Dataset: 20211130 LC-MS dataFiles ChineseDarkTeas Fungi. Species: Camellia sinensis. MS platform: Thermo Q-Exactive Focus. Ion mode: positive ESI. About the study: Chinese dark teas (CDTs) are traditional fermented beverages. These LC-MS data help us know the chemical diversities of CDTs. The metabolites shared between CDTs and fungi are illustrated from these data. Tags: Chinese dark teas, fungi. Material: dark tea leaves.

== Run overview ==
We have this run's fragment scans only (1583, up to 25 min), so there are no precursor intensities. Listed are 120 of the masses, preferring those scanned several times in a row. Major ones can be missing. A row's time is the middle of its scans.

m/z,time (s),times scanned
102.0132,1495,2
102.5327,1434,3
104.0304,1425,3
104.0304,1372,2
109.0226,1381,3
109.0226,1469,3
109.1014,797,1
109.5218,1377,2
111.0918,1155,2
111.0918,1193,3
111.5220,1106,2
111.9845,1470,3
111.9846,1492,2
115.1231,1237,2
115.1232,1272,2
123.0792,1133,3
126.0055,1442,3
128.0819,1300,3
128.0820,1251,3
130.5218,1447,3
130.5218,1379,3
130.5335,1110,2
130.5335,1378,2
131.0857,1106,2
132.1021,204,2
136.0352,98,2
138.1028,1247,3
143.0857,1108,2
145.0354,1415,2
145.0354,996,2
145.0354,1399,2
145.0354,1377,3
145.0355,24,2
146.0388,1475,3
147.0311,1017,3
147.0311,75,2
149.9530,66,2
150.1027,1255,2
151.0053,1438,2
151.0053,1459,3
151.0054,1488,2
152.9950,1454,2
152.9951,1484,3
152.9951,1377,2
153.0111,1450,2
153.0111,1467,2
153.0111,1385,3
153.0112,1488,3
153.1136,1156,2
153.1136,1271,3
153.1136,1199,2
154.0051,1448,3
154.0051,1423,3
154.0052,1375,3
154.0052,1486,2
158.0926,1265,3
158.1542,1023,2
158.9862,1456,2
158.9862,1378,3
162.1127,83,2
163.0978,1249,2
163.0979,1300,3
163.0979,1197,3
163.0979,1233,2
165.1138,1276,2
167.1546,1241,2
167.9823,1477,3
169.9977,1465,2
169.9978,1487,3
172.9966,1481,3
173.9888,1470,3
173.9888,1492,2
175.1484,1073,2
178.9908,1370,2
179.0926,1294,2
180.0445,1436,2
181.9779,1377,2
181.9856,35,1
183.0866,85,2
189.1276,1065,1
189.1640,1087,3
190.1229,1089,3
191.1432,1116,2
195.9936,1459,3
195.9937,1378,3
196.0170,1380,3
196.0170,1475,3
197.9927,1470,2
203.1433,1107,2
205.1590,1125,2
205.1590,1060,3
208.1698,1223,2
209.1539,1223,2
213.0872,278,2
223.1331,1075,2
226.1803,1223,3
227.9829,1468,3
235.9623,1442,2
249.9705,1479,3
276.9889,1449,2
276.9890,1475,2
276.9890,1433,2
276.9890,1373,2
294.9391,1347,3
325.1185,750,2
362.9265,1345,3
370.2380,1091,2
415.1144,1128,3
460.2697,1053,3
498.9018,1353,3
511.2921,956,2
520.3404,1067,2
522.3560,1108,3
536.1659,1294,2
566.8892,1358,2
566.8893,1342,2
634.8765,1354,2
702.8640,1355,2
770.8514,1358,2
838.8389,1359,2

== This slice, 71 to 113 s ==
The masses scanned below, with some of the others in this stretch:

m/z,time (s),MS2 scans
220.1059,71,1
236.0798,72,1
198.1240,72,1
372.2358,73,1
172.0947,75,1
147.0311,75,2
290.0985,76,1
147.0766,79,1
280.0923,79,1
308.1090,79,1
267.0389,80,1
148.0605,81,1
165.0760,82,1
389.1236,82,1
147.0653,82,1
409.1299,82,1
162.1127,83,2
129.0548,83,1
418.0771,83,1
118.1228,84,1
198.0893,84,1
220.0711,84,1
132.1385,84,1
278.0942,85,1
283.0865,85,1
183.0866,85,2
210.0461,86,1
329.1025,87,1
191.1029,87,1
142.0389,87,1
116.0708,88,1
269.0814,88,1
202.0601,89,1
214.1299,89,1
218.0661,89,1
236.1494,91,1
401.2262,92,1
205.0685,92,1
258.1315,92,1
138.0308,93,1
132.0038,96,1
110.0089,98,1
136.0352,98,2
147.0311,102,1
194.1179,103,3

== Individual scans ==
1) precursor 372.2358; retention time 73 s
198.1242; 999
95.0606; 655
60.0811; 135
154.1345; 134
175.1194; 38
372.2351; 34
Low-mass fragments fit 154.1345 C8H16N3+, 95.0606 C5H7N2+, 60.0811 C3H10N+. Tentative formulas, best first: C15H30N7O4+ 0.12.

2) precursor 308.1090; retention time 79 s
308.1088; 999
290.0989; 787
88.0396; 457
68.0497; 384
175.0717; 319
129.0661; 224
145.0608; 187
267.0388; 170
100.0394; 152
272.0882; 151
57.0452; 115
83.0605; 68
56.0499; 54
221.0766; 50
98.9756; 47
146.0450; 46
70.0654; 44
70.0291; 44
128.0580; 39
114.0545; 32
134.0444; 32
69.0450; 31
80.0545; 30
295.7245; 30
Neutral losses: H2O to 290.0989, 2 H2O to 272.0882. Assigned product ions: 290.0989 C10H16N3O7+, 175.0717 C6H11N2O4+, 145.0608 C5H9N2O3+, 129.0661 C5H9N2O2+, 88.0396 C3H6NO2+, 68.0497 C4H6N+. [M+H]+ of C10H17N3O8; best candidate, uncertain: Aspergillomarasmine A, NC(CNC(CNC(CC(=O)O)C(=O)O)C(=O)O)C(=O)O. (p = 0.56).
Possible structures for C10H17N3O8 [M+H]+ (probability):
Aspergillomarasmine A, NC(CNC(CNC(CC(=O)O)C(=O)O)C(=O)O)C(=O)O (0.56)
none of these (0.44)

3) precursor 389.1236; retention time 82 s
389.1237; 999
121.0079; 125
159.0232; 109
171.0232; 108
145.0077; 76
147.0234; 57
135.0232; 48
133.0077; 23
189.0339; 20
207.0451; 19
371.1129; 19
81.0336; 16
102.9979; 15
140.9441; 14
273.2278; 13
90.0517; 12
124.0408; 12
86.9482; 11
Neutral losses: H2O to 371.1129. Low-mass fragments fit 81.0336 C5H5O+.

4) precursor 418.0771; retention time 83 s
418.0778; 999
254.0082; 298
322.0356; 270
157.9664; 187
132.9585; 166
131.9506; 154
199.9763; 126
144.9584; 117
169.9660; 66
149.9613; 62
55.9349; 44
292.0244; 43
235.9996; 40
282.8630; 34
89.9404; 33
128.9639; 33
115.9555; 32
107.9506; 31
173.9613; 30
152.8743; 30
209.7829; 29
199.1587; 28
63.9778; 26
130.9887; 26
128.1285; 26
Likely inorganic or metal-containing ion. (p = 0.65)

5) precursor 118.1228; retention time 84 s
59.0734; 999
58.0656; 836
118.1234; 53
Ion C6H16NO+, likely [M+H]+ of C6H15NO; structure open. (p = 0.79).
Possible structures for C6H16NO [M]+ (probability):
2-methylcholine, CC(O)C[N+](C)(C)C (0.12)
3-hydroxypropyl(trimethyl)azanium, C[N+](C)(C)CCCO (0.04)
none of these (0.84)

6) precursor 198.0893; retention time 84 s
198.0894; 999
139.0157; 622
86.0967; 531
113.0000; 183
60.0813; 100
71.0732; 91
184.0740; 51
Neutral losses: C3H9N to 139.0157. Ion formula C6H17NO4P+; adduct and structure open. (p = 1.00)

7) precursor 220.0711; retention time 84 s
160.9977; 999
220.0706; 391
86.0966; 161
Neutral losses: C3H9N to 160.9977. Assigned ions: 160.9977 C3H7NaO4P+, 86.0966 C5H12N+. Ion C6H16NNaO4P+, likely [M+Na]+ of C6H16NO4P; structure open. (p = 0.81).
Possible structures for C6H16NO4P [M+Na]+ (probability):
2-[hydroxy(methoxy)phosphoryl]oxyethyl-trimethylazanium, COP(=O)([O-])OCC[N+](C)(C)C (0.24)
none of these (0.76)

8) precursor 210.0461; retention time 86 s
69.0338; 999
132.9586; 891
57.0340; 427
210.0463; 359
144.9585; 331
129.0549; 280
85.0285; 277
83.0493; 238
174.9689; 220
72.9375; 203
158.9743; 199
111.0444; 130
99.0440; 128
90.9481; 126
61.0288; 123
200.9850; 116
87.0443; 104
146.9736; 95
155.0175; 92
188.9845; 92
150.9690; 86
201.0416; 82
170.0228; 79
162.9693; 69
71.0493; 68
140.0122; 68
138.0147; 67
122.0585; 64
Unassigned.

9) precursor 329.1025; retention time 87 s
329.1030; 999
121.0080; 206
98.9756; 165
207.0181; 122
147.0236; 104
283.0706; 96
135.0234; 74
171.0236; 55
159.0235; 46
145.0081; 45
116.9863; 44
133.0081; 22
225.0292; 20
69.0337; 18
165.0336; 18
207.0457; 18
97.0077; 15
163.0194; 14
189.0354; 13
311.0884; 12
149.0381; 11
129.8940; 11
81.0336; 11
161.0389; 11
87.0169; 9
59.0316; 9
Low-mass fragments fit 81.0336 C5H5O+, 69.0337 C4H5O+.

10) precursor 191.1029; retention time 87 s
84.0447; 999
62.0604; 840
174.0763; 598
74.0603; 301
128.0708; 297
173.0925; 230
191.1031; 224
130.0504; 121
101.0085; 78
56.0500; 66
Neutral losses: NH3 to 174.0763, H2O to 173.0925, C5H7NO3 to 62.0604. Assigned product ions: 84.0447 C4H6NO+, 62.0604 C2H8NO+. [M+H]+ of C7H14N2O4; best candidate, uncertain: n5-(2-hydroxyethyl)-l-glutamine, NC(CCC(=O)NCCO)C(=O)O. (p = 0.63).
Possible structures for C7H14N2O4 [M+H]+ (probability):
n5-(2-hydroxyethyl)-l-glutamine, NC(CCC(=O)NCCO)C(=O)O (0.63)
2-amino-5-(2-aminoethoxy)-5-oxopentanoic acid, NCCOC(=O)CCC(N)C(=O)O (0.12)
none of these (0.25)

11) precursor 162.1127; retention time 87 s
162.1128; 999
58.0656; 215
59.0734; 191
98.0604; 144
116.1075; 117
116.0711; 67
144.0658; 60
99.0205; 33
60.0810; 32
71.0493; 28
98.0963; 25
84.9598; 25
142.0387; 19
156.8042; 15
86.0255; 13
Neutral losses: CH2O2 to 116.1075, C2H6O to 116.0711, CH2O2 + H2O to 98.0963, C3H9NO2 to 71.0493. Ion formula C7H16NO3+; adduct and structure open. A better scan would help confirm this. (p = 0.98)

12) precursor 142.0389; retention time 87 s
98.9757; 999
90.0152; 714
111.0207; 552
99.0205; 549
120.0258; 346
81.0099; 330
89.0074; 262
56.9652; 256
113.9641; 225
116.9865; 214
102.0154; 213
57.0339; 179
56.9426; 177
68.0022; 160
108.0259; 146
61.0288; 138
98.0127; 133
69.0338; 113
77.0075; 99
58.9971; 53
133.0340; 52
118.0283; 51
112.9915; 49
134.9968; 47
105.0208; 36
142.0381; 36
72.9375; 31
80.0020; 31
Low-mass fragments fit 69.0338 C4H5O+, 61.0288 C2H5O2+.

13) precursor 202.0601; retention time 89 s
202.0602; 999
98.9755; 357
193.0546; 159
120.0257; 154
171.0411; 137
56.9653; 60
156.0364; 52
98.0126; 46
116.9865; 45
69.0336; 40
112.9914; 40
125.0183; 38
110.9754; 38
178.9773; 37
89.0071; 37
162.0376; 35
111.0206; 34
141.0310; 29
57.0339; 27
Low-mass fragments fit 69.0336 C4H5O+, 57.0339 C3H5O+.

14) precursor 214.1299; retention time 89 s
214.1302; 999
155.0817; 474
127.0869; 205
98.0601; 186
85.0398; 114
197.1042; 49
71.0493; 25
Fragments: 197.1042 C8H13N4O2+, 155.0817 C7H11N2O2+, 127.0869 C6H11N2O+, 98.0601 C5H8NO+, 85.0398 C3H5N2O+, 71.0493 C4H7O+. Ion C8H16N5O2+, likely [M+H]+ of C8H15N5O2; structure open. (p = 0.99).
Possible structures for C8H15N5O2 [M+H]+ (probability):
2-[3-[(2S)-3,6-dioxopiperazin-2-yl]propyl]guanidine, NC(N)=NCCCC1NC(=O)CNC1=O (0.46)
none of these (0.54)

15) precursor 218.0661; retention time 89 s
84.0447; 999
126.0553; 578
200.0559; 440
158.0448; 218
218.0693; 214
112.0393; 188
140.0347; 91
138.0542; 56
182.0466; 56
Ion formula C8H12NO6+; adduct and structure open. (p = 1.00)

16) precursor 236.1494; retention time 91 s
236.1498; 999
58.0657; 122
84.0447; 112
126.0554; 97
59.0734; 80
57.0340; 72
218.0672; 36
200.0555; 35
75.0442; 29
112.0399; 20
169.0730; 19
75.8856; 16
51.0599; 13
Ion formula C10H22NO5+; adduct and structure open. A better scan would help confirm this. (p = 0.98).
Possible structures for C10H22NO5 [M]+ (probability):
COC1OC(C[N+](C)(C)C)C(O)C(O)C1O (0.14)
COC1OC(CO)C(O)C(O)C1[N+](C)(C)C (0.11)
C[N+](C)(C)CC(O)CC(=O)OCC(O)CO (in silico) (0.04)
none of these (0.71)

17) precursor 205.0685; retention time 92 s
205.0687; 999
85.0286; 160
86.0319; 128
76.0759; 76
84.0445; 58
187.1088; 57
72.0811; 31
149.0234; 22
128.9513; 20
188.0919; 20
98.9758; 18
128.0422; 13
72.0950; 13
Ion formula C6H14NaO6+; adduct and structure open. Another ion of the same compound would help confirm this.

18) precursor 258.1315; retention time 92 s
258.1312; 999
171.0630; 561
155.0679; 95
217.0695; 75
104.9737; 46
Ion formula C10H21NNaO5+; adduct and structure open. A better scan would help confirm this. (p = 0.91)

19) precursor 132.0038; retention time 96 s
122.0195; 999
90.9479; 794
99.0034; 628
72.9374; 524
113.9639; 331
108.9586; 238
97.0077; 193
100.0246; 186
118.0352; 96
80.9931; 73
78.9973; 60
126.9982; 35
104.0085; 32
Likely inorganic or metal-containing ion. (p = 0.80)

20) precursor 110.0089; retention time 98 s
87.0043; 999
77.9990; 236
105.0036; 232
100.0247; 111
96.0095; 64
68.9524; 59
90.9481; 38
Reads as magnesium adduct ion (MgC3H4NO2+). (p = 0.94)

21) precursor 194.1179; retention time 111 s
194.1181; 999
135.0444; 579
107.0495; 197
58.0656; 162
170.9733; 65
Neutral losses: C3H9N to 135.0444. Assigned ions: 135.0444 C8H7O2+, 107.0495 C7H7O+, 58.0656 C3H8N+. Tentatively (4-carboxyphenyl)methyl-trimethylazanium, C[N+](C)(C)Cc1ccc(C(=O)O)cc1 or a related isomer (C11H16NO2, [M]+). (p = 0.52).
Possible structures for C11H16NO2 [M]+ (probability):
(4-carboxyphenyl)methyl-trimethylazanium, C[N+](C)(C)Cc1ccc(C(=O)O)cc1 (0.34)
(3-carboxyphenyl)methyl-trimethylazanium, C[N+](C)(C)Cc1cccc(C(=O)O)c1 (0.06)
none of these (0.60)

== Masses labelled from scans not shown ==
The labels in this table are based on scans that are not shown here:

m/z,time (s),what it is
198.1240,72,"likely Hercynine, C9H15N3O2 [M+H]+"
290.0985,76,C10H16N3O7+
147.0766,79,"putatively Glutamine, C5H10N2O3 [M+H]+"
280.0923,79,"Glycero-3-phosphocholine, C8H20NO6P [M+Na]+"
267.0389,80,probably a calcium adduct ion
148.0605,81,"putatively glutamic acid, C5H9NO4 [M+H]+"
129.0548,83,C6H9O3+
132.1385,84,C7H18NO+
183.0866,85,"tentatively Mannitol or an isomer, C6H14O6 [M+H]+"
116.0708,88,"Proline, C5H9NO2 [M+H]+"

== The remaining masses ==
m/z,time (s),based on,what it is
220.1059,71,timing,probably [M+Na]+ of the molecule that gives 198.1240 (likely Hercynine)
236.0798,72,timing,probably [M+K]+ of the molecule that gives 198.1240 (likely Hercynine)
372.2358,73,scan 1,no label
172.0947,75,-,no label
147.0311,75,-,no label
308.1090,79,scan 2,"tentatively Aspergillomarasmine A, C10H17N3O8 [M+H]+"
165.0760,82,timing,probably [M+H-H2O]+ of the molecule that gives 183.0866 (tentatively Mannitol or an isomer)
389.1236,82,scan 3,no label
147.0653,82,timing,probably [M+H-2H2O]+ of the molecule that gives 183.0866 (tentatively Mannitol or an isomer)
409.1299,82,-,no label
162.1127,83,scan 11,probably C7H16NO3+
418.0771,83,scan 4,probably an inorganic or metal-containing ion
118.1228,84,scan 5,probably C6H15NO [M+H]+
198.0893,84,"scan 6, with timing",probably [M+H]+ of the molecule that gives 220.0711 (C6H16NO4P)
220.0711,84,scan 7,probably C6H16NO4P [M+Na]+
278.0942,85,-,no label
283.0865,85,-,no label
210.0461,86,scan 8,no label
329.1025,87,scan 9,no label
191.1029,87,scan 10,"tentatively n5-(2-hydroxyethyl)-l-glutamine, C7H14N2O4 [M+H]+"
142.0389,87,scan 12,no label
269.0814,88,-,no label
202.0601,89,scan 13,no label
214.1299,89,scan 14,probably C8H15N5O2 [M+H]+
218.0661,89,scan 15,C8H12NO6+
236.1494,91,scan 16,probably C10H22NO5+
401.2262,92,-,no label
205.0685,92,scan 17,probably C6H14NaO6+
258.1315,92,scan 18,probably C10H21NNaO5+
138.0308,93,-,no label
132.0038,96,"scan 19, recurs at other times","probably an inorganic or metal-containing ion (perhaps background, or a peak's tail)"
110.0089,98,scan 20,probably a magnesium adduct ion
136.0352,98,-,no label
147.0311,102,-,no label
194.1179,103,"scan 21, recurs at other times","tentatively (4-carboxyphenyl)methyl-trimethylazanium or an isomer, C11H16NO2 [M]+, usually a lab contaminant (perhaps background, or a peak's tail)"

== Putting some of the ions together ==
- At 72 s, 3 masses probably come from one molecule, likely Hercynine (C9H15N3O2): 198.1240 [M+H]+, 220.1059 [M+Na]+ and 236.0798 [M+K]+.
- At 84 s, 2 masses probably come from one molecule, C6H16NO4P: 220.0711 [M+Na]+ and 198.0893 [M+H]+.
- At 85 s, 3 masses probably come from one molecule, tentatively Mannitol or an isomer (C6H14O6): 183.0866 [M+H]+, 165.0760 [M+H-H2O]+ and 147.0653 [M+H-2H2O]+.